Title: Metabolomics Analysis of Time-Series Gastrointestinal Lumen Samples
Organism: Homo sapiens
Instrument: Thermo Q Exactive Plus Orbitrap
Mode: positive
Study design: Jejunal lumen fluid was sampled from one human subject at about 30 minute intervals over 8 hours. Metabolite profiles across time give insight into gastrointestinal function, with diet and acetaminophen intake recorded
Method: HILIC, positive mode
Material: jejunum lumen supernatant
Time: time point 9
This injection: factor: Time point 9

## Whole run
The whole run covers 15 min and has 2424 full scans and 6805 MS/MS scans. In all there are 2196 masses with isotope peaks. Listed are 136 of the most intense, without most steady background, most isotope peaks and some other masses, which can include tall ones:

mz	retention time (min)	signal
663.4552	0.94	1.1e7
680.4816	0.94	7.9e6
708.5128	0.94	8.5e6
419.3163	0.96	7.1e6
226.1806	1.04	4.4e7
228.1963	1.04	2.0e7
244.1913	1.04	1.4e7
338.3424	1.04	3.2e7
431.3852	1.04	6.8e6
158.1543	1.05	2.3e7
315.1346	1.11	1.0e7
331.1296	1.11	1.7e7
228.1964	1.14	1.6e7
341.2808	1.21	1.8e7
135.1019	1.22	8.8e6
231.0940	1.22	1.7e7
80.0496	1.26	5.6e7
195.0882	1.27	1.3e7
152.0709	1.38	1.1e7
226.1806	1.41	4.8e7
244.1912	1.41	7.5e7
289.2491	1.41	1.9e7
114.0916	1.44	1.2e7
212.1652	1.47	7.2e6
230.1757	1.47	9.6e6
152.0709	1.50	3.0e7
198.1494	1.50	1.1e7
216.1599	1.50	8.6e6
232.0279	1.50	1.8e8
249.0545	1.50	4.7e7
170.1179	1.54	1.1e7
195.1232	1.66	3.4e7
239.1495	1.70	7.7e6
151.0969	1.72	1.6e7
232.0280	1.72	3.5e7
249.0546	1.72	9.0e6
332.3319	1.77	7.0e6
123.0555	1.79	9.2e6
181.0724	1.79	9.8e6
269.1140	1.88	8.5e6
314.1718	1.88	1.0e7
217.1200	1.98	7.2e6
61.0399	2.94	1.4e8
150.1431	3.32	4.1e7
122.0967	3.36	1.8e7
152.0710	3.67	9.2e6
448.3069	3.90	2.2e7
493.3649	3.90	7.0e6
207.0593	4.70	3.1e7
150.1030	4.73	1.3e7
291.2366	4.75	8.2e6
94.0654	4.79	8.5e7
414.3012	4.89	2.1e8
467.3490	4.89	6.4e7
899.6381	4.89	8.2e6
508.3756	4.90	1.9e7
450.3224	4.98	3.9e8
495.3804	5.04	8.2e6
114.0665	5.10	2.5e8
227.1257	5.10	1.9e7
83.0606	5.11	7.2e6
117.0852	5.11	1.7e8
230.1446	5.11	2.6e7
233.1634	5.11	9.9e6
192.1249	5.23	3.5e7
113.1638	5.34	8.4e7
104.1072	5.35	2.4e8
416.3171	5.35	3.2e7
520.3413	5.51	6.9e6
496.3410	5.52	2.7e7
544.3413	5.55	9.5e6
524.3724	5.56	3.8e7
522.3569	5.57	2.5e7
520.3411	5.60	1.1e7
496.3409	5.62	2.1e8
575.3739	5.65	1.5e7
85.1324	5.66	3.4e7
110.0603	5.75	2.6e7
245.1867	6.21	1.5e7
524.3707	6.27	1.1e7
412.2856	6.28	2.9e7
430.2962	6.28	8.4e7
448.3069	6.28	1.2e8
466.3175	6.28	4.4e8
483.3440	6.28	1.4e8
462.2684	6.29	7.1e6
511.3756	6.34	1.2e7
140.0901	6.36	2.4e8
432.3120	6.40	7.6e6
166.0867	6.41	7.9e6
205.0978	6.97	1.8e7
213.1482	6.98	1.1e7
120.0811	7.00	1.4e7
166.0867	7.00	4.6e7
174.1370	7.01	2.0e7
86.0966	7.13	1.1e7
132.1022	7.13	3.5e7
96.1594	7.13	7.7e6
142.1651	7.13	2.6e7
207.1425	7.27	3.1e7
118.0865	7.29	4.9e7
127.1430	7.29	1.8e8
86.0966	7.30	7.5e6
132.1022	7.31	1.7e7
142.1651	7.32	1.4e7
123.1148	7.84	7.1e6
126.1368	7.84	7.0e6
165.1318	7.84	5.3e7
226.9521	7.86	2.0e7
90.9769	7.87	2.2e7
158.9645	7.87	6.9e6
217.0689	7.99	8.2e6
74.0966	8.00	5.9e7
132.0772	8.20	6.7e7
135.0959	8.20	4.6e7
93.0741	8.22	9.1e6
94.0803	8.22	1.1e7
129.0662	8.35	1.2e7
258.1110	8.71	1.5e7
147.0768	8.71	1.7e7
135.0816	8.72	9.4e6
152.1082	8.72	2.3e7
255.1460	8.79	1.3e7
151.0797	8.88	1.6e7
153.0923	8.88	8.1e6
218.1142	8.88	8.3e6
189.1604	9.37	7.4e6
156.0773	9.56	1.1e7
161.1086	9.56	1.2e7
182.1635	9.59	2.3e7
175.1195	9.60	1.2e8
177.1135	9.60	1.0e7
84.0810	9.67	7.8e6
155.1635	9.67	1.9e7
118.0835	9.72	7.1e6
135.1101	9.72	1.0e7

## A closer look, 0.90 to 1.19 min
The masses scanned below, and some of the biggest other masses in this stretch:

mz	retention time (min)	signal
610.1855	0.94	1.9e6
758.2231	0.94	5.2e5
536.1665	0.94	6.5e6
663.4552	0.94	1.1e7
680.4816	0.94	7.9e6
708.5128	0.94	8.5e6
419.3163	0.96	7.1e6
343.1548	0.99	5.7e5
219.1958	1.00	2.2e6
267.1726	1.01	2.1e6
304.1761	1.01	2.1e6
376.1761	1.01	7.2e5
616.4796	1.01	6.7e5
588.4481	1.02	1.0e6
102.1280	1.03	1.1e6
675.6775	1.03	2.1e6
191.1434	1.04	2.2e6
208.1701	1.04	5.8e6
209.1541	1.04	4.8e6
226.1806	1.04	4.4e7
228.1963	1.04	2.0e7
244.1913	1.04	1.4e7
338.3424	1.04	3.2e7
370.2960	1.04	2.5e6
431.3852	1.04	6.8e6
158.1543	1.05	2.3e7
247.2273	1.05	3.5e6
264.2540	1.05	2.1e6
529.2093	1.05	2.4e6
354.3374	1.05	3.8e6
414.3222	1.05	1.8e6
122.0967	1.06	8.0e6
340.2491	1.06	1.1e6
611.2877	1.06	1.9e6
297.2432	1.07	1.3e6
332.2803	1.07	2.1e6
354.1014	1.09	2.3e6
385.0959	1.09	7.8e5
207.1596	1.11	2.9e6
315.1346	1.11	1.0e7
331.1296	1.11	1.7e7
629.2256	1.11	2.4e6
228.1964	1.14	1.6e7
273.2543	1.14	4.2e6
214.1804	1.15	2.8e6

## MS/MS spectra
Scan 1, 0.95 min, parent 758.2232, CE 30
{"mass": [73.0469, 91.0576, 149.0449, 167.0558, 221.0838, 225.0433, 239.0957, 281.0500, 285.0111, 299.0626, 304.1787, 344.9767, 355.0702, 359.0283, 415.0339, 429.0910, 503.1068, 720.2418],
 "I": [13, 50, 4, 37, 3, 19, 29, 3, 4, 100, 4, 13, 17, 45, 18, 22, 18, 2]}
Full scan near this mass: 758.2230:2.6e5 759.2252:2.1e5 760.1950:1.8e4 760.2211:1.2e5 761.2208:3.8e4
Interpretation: Reads as siloxane background ion. Confidence 0.95.

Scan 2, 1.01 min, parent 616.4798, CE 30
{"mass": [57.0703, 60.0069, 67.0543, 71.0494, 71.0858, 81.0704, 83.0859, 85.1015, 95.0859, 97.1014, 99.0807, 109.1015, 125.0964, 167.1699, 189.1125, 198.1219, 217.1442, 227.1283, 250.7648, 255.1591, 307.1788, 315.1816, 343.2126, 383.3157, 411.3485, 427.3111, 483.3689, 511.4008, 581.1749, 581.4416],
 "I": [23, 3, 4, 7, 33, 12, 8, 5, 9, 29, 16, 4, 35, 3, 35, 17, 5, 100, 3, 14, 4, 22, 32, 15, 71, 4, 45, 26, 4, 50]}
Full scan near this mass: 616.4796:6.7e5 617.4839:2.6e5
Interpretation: Best ion formula, uncertain: C34H66NO8+. Confidence 0.83. Class: Glycerolipids.
Annotated peaks: 581.4416 = C34H61O7+ loss of H2O + NH3; 511.4008 = C30H55O6+; 483.3689 = C28H51O6+; 411.3485 = C25H47O4+; 383.3157 = C23H43O4+; 343.2126 = C18H31O6+; 315.1816 = C16H27O6+; 255.1591 = C14H23O4+; 227.1283 = C12H19O4+; 217.1442 = C11H21O4+; 189.1125 = C9H17O4+; 125.0964 = C8H13O+; 109.1015 = C8H13+; 99.0807 = C6H11O+; 97.1014 = C7H13+; 95.0859 = C7H11+; 85.1015 = C6H13+; 83.0859 = C6H11+; 81.0704 = C6H9+; 71.0858 = C5H11+; 71.0494 = C4H7O+; 57.0703 = C4H9+

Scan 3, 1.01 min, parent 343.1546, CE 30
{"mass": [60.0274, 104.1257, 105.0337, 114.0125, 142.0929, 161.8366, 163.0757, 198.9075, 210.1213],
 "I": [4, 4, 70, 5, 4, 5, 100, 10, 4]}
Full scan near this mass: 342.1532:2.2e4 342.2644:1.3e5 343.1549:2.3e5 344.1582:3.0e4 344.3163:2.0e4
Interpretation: Composition C20H23O5+; not identified further. Confidence 0.94.
Annotated peaks: 163.0757 = C10H11O2+; 105.0337 = C7H5O+
Possible structures for C20H22O5 [M+H]+ (probability): 2-(2-benzoyloxypropoxy)propyl benzoate, CC(COC(=O)c1ccccc1)OCC(C)OC(=O)c1ccccc1 (0.13); Di(propylene glycol) dibenzoate, CC(COCC(C)OC(=O)c1ccccc1)OC(=O)c1ccccc1 (0.12); 3-(3-benzoyloxypropoxy)propyl benzoate, O=C(OCCCOCCCOC(=O)c1ccccc1)c1ccccc1 (0.12); not listed (0.63)

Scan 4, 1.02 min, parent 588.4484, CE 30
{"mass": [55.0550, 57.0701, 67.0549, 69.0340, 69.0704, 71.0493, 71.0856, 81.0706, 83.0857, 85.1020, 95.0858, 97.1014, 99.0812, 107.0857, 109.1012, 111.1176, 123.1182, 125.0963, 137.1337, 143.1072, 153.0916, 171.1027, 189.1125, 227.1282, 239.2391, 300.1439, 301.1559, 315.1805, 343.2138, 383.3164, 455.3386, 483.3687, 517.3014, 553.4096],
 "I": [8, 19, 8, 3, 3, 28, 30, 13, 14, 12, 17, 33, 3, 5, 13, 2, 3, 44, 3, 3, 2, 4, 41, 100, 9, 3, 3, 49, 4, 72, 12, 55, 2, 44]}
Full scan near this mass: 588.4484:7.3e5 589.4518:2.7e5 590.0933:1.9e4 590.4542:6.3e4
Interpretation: Best ion formula, uncertain: C32H62NO8+.
Annotated peaks: 553.4096 = C32H57O7+ loss of H2O + NH3; 483.3687 = C28H51O6+; 455.3386 = C26H47O6+; 383.3164 = C23H43O4+; 315.1805 = C16H27O6+; 227.1282 = C12H19O4+; 189.1125 = C9H17O4+; 125.0963 = C8H13O+; 109.1012 = C8H13+; 107.0857 = C8H11+; 97.1014 = C7H13+; 95.0858 = C7H11+; 85.1020 = C6H13+; 83.0857 = C6H11+; 81.0706 = C6H9+; 71.0856 = C5H11+; 71.0493 = C4H7O+; 67.0549 = C5H7+; 57.0701 = C4H9+; 55.0550 = C4H7+

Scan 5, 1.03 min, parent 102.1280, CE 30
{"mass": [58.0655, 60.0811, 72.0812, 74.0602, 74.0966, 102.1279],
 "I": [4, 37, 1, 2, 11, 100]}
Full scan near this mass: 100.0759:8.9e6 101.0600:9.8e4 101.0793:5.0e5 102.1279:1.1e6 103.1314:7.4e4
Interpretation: Composition C6H16N+; not identified further. Confidence 1.00. Class: Organonitrogen compounds.
Annotated peaks: 102.1279 = C6H16N+ precursor; 74.0966 = C4H12N+ loss of C2H4; 60.0811 = C3H10N+ loss of C3H6; 58.0655 = C3H8N+ loss of C3H8

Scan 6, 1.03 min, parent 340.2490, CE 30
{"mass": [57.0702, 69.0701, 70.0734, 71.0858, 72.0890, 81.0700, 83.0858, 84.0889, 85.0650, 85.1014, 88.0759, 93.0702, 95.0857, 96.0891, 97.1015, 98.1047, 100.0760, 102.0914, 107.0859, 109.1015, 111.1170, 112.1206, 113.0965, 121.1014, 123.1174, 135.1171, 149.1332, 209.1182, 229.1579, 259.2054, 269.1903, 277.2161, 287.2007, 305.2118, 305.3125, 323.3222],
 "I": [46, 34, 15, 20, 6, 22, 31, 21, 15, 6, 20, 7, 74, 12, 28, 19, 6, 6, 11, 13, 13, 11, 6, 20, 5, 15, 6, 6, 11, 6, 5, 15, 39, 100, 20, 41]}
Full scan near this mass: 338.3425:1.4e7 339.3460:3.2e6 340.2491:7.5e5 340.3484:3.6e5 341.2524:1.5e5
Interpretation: Best ion formula, uncertain: C19H34NO4+. Confidence 0.86.
Annotated peaks: 305.2118 = C19H29O3+ loss of H2O + NH3; 287.2007 = C19H27O2+ loss of 2 H2O + NH3; 277.2161 = C18H29O2+ loss of CH5NO2; 269.1903 = C19H25O+; 259.2054 = C18H27O+; 209.1182 = C12H17O3+; 149.1332 = C11H17+; 135.1171 = C10H15+; 123.1174 = C9H15+; 121.1014 = C9H13+; 113.0965 = C7H13O+; 111.1170 = C8H15+; 109.1015 = C8H13+; 107.0859 = C8H11+; 97.1015 = C7H13+; 95.0857 = C7H11+; 93.0702 = C7H9+; 85.1014 = C6H13+; 85.0650 = C5H9O+; 83.0858 = C6H11+; 81.0700 = C6H9+; 71.0858 = C5H11+; 69.0701 = C5H9+; 57.0702 = C4H9+

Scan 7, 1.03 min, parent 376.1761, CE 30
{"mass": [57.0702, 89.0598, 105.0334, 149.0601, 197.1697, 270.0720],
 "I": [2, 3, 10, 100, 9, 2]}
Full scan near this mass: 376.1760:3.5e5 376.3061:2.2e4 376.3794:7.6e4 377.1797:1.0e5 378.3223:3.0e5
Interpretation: [M+NH4]+ of C20H22O6, probably Triethylene glycol dibenzoate, O=C(OCCOCCOCCOC(=O)c1ccccc1)c1ccccc1. Confidence 0.79. Class: Benzene and substituted derivatives.
Annotated peaks: 149.0601 = C9H9O2+ (piece *CCOC(=O)c1ccccc1); 105.0334 = C7H5O+ benzoyl
Possible structures for C20H22O6 [M+NH4]+ (probability): Triethylene glycol dibenzoate, O=C(OCCOCCOCCOC(=O)c1ccccc1)c1ccccc1 (0.79); not listed (0.21)

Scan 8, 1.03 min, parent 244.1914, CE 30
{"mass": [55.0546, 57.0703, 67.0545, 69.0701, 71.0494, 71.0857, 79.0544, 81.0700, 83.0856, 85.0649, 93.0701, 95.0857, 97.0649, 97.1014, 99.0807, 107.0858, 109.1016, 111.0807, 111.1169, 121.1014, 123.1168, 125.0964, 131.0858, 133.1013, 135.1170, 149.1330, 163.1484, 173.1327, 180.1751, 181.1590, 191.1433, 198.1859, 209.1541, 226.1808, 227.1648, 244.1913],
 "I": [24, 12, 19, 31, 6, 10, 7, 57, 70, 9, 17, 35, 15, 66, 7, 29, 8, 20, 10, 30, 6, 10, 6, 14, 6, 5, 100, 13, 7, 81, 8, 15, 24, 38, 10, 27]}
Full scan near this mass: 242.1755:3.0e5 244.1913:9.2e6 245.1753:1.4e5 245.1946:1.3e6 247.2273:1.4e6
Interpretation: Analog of Brassylic acid (O=C(O)CCCCCCCCCCCC(=O)O); mass difference -0.9840, +HN -O. 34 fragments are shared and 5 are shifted. Ion C13H26NO3+, neutral C13H25NO3. Probably O replaced by NH (such as acid to amide); the site is not known.
Annotated peaks: 244.1913 = C13H26NO3+ precursor; 227.1648 = C13H23O3+ loss of NH3; 226.1808 = C13H24NO2+ loss of H2O; 209.1541 = C13H21O2+ loss of H2O + NH3; 198.1859 = C12H24NO+ loss of CH2O2; 191.1433 = C13H19O+ loss of 2 H2O + NH3; 181.1590 = C12H21O+ loss of CH5NO2; 180.1751 = C12H22N+ loss of CH2O2 + H2O; 173.1327 = C13H17+; 163.1484 = C12H19+; 149.1330 = C11H17+; 135.1170 = C10H15+; 131.0858 = C10H11+; 125.0964 = C8H13O+; 123.1168 = C9H15+; 121.1014 = C9H13+; 111.0807 = C7H11O+; 109.1016 = C8H13+; 107.0858 = C8H11+; 97.1014 = C7H13+; 97.0649 = C6H9O+; 95.0857 = C7H11+; 93.0701 = C7H9+; 85.0649 = C5H9O+; 83.0856 = C6H11+; 81.0700 = C6H9+; 79.0544 = C6H7+; 71.0857 = C5H11+; 71.0494 = C4H7O+; 69.0701 = C5H9+; 67.0545 = C5H7+; 57.0703 = C4H9+; 55.0546 = C4H7+

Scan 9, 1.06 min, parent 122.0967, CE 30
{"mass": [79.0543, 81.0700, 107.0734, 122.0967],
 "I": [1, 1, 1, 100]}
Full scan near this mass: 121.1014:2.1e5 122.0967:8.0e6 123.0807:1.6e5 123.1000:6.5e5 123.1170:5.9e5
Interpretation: Composition C8H12N+; not identified further. Confidence 1.00.
Annotated peaks: 122.0967 = C8H12N+ precursor; 107.0734 = C7H9N+•; 81.0700 = C6H9+ loss of C2H3N; 79.0543 = C6H7+ loss of C2H5N

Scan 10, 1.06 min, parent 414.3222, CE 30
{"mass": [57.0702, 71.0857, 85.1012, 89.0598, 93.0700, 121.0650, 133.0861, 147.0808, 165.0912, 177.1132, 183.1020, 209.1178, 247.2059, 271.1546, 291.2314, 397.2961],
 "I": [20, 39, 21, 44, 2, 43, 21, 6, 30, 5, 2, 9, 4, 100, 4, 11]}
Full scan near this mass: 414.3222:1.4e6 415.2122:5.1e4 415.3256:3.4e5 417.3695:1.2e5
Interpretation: C23H44NO5+; most likely C23H40O5 as [M+NH4]+. No structure assigned. Confidence 0.98.
Annotated peaks: 397.2961 = C23H41O5+ loss of NH3; 271.1546 = C14H23O5+; 209.1178 = C12H17O3+; 165.0912 = C10H13O2+; 147.0808 = C10H11O+; 121.0650 = C8H9O+; 85.1012 = C6H13+; 71.0857 = C5H11+; 57.0702 = C4H9+

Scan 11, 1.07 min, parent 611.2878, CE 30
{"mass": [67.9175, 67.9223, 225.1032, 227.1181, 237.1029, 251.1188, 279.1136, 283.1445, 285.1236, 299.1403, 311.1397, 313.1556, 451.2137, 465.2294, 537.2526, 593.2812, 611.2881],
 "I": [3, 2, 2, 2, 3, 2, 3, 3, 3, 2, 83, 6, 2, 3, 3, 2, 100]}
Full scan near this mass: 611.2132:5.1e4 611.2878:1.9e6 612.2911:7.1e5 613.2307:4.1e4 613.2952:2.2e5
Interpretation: C35H39N4O6+; most likely C35H38N4O6 as [M+H]+. No structure assigned. Confidence 0.92. Class: Tetrapyrroles and derivatives.
Annotated peaks: 611.2881 = C35H39N4O6+ precursor; 313.1556 = C18H21N2O3+; 311.1397 = C18H19N2O3+; 279.1136 = C17H15N2O2+

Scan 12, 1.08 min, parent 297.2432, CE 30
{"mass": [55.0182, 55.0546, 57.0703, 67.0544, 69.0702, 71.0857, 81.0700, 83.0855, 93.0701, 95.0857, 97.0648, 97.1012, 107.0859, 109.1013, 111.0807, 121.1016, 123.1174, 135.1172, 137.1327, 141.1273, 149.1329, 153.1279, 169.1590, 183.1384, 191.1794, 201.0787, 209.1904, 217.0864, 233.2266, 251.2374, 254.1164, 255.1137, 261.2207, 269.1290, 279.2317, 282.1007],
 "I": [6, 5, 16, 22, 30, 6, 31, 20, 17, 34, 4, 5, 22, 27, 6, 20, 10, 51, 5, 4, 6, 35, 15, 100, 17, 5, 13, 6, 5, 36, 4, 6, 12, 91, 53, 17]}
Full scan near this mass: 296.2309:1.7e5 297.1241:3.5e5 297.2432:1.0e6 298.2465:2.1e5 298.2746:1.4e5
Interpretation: Composition C18H33O3+; not identified further. Confidence 0.99.
Annotated peaks: 279.2317 = C18H31O2+ loss of H2O; 251.2374 = C17H31O+ loss of CH2O2; 233.2266 = C17H29+ loss of CH2O2 + H2O; 209.1904 = C14H25O+ loss of C4H8O2; 191.1794 = C14H23+; 183.1384 = C11H19O2+; 169.1590 = C11H21O+; 153.1279 = C10H17O+; 149.1329 = C11H17+; 137.1327 = C10H17+; 135.1172 = C10H15+; 123.1174 = C9H15+; 121.1016 = C9H13+; 111.0807 = C7H11O+; 109.1013 = C8H13+; 107.0859 = C8H11+; 97.1012 = C7H13+; 97.0648 = C6H9O+; 95.0857 = C7H11+; 93.0701 = C7H9+; 83.0855 = C6H11+; 81.0700 = C6H9+; 71.0857 = C5H11+; 69.0702 = C5H9+; 67.0544 = C5H7+; 57.0703 = C4H9+; 55.0546 = C4H7+; 55.0182 = C3H3O+

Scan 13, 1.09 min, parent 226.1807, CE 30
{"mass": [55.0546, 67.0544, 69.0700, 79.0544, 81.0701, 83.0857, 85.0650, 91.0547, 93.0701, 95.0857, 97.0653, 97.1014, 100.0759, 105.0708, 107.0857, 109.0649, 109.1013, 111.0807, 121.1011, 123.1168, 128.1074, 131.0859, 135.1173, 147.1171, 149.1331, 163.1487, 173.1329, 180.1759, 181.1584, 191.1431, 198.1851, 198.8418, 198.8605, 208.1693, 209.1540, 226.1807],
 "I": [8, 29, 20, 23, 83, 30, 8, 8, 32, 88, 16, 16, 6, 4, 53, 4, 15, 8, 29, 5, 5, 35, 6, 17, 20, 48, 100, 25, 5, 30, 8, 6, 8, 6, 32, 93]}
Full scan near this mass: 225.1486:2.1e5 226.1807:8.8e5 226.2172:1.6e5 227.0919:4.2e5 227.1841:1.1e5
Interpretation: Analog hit: Brassylic acid | O=C(O)CCCCCCCCCCCC(=O)O | [M+H-H2O]+ | delta -0.9840 | +HN -O. (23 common, 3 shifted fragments) Ion formula C13H24NO2+. Likely change: O replaced by NH (such as acid to amide). Treat the relationship as a lead only.
Annotated peaks: 226.1807 = C13H24NO2+ precursor; 209.1540 = C13H21O2+ loss of NH3; 208.1693 = C13H22NO+ loss of H2O; 191.1431 = C13H19O+ loss of H2O + NH3; 181.1584 = C12H21O+ loss of CH3NO; 180.1759 = C12H22N+ loss of CH2O2; 173.1329 = C13H17+ loss of 2 H2O + NH3; 163.1487 = C12H19+ loss of CH5NO2; 149.1331 = C11H17+ loss of C2H7NO2; 147.1171 = C11H15+; 135.1173 = C10H15+ loss of C3H9NO2; 131.0859 = C10H11+; 128.1074 = C7H14NO+ loss of C6H10O; 123.1168 = C9H15+; 121.1011 = C9H13+; 111.0807 = C7H11O+; 109.1013 = C8H13+; 107.0857 = C8H11+; 105.0708 = C8H9+; 100.0759 = C5H10NO+; 97.1014 = C7H13+; 97.0653 = C6H9O+; 95.0857 = C7H11+; 93.0701 = C7H9+; 91.0547 = C7H7+; 85.0650 = C5H9O+; 83.0857 = C6H11+; 81.0701 = C6H9+; 79.0544 = C6H7+

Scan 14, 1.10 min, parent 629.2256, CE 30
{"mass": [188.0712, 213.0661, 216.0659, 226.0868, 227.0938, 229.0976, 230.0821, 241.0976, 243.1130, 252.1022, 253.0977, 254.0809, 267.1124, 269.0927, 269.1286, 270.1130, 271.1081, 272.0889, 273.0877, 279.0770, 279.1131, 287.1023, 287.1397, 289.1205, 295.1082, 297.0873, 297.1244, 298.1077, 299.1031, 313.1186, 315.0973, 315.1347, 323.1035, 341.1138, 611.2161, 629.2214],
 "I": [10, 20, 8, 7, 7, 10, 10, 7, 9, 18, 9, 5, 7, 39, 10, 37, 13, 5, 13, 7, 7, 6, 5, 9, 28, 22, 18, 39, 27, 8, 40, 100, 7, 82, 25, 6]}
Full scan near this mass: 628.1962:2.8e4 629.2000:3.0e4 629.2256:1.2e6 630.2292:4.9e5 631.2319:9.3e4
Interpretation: Precursor loses H2O to 611.2161. Candidate ion formulas, none certain: C30H37ClF3N2O7+, score 0.59. If right, neutral C30H36ClF3N2O7, [M+H]+. Assuming C30H37ClF3N2O7+: assigned product ions: 611.2161 C30H35ClF3N2O6+, 298.1077 C17H16NO4+, 272.0889 C16H12F2NO+, 270.1130 C16H16NO3+, 267.1124 C13H19ClF3+, 254.0809 C15H12NO3+, 252.1022 C16H14NO2+, 227.0938 C8H16FO6+, 226.0868 C14H12NO2+, 216.0659 C12H10NO3+, 188.0712 C11H10NO2+.

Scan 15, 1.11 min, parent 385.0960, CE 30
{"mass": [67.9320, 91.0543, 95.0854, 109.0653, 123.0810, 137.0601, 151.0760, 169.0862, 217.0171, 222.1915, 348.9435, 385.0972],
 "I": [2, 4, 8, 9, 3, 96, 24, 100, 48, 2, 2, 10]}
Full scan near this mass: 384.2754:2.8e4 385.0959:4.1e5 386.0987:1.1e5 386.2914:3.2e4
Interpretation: Candidate ion formulas, none certain: C17H21O8S+, score 0.87. If right, neutral C17H20O8S, [M+H]+. Assuming C17H21O8S+: fragments: 217.0171 C8H9O5S+, 169.0862 C9H13O3+, 151.0760 C9H11O2+, 137.0601 C8H9O2+, 109.0653 C7H9O+, 95.0854 C7H11+.

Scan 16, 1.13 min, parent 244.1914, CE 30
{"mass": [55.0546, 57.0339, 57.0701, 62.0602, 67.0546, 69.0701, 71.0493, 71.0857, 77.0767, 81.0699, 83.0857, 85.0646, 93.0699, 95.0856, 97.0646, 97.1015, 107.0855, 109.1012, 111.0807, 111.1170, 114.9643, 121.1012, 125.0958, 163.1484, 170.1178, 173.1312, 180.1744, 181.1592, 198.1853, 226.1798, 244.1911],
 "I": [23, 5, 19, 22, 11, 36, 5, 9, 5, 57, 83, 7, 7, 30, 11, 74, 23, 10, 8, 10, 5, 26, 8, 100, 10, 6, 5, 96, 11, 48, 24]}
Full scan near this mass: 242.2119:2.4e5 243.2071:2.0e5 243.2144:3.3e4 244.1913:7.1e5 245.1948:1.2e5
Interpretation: Composition C13H26NO3+; not identified further. Confidence 1.00.
Annotated peaks: 244.1911 = C13H26NO3+ precursor; 226.1798 = C13H24NO2+ loss of H2O; 198.1853 = C12H24NO+ loss of CH2O2; 181.1592 = C12H21O+ loss of CH5NO2; 180.1744 = C12H22N+ loss of CH2O2 + H2O; 170.1178 = C9H16NO2+ loss of C4H10O; 163.1484 = C12H19+; 125.0958 = C8H13O+; 121.1012 = C9H13+; 111.1170 = C8H15+; 111.0807 = C7H11O+; 109.1012 = C8H13+; 107.0855 = C8H11+; 97.1015 = C7H13+; 97.0646 = C6H9O+; 95.0856 = C7H11+; 93.0699 = C7H9+; 85.0646 = C5H9O+; 83.0857 = C6H11+; 81.0699 = C6H9+; 71.0857 = C5H11+; 71.0493 = C4H7O+; 69.0701 = C5H9+; 67.0546 = C5H7+; 62.0602 = C2H8NO+; 57.0701 = C4H9+; 57.0339 = C3H5O+; 55.0546 = C4H7+

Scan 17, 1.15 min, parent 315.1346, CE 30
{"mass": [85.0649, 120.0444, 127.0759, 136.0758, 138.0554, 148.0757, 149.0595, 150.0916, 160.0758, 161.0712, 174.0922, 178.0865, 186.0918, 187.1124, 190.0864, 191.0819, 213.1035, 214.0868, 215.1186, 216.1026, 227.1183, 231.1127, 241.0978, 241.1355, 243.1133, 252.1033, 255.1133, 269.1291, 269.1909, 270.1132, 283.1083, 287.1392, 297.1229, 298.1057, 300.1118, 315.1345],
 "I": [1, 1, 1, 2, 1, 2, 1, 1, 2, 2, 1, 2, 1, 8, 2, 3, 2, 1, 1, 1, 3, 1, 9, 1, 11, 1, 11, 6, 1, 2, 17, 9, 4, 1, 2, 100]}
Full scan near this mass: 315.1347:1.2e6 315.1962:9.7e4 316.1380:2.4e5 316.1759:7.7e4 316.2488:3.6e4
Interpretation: Composition C17H19N2O4+; not identified further. Confidence 1.00.
Annotated peaks: 315.1345 = C17H19N2O4+ precursor; 300.1118 = C16H16N2O4+•; 287.1392 = C16H19N2O3+ loss of CO; 283.1083 = C16H15N2O3+ loss of CH4O; 270.1132 = C16H16NO3+ loss of CH3NO; 269.1291 = C16H17N2O2+ loss of CH2O2; 255.1133 = C15H15N2O2+ loss of C2H4O2; 243.1133 = C14H15N2O2+ loss of C3H4O2; 241.0978 = C14H13N2O2+ loss of C3H6O2; 231.1127 = C13H15N2O2+ loss of C4H4O2; 227.1183 = C14H15N2O+ loss of C3H4O3; 215.1186 = C13H15N2O+; 213.1035 = C13H13N2O+; 191.0819 = C10H11N2O2+; 190.0864 = C11H12NO2+; 187.1124 = C13H15O+; 186.0918 = C12H12NO+; 178.0865 = C10H12NO2+; 174.0922 = C11H12NO+; 161.0712 = C9H9N2O+; 160.0758 = C10H10NO+; 150.0916 = C9H12NO+; 149.0595 = C9H9O2+; 148.0757 = C9H10NO+; 138.0554 = C7H8NO2+; 136.0758 = C8H10NO+; 127.0759 = C7H11O2+; 85.0649 = C5H9O+

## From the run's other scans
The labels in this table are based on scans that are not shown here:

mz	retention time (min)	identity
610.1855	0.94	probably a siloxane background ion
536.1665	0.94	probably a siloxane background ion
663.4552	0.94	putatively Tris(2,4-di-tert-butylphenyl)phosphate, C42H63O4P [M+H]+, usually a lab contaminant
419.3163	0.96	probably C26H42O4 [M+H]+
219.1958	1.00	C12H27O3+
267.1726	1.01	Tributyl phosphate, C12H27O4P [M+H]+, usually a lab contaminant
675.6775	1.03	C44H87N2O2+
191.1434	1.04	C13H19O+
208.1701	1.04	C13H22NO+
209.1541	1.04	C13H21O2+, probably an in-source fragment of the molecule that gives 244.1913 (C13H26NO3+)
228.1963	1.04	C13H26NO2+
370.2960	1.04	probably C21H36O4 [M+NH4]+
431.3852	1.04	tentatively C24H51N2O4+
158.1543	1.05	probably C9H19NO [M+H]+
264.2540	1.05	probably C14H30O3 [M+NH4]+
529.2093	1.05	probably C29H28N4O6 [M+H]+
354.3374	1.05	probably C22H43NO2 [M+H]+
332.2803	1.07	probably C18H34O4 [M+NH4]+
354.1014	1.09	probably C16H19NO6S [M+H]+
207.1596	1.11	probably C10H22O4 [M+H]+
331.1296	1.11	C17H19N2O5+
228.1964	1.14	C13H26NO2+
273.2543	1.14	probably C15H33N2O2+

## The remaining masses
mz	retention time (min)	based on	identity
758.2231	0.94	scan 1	probably a siloxane background ion
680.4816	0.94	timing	probably [M+NH4]+ of the molecule that gives 663.4552 (putatively Tris(2,4-di-tert-butylphenyl)phosphate), usually a lab contaminant
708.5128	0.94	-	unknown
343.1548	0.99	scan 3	C20H23O5+
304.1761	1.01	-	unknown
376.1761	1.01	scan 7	likely Triethylene glycol dibenzoate, C20H22O6 [M+NH4]+, usually a lab contaminant
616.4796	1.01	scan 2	tentatively C34H66NO8+
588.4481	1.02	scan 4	tentatively C32H62NO8+
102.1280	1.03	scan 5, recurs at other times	C6H16N+ (perhaps background, or a peak's tail)
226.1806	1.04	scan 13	C13H24NO2+
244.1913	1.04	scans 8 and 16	C13H26NO3+
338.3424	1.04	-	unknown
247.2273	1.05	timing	probably [M+H]+ of the molecule that gives 264.2540 (C14H30O3)
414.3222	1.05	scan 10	probably C23H40O5 [M+NH4]+
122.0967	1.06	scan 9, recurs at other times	C8H12N+ (perhaps background, or a peak's tail)
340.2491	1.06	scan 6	tentatively C19H34NO4+
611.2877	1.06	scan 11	probably C35H38N4O6 [M+H]+
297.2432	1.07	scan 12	C18H33O3+
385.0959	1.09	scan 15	unknown
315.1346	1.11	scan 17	C17H19N2O4+
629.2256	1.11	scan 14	unknown
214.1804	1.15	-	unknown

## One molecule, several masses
- At 0.94 min, 2 masses probably come from one molecule, putatively Tris(2,4-di-tert-butylphenyl)phosphate (C42H63O4P), usually a lab contaminant: 663.4552 [M+H]+ and 680.4816 [M+NH4]+.
- At 1.05 min, 2 masses probably come from one molecule, C14H30O3: 264.2540 [M+NH4]+ and 247.2273 [M+H]+.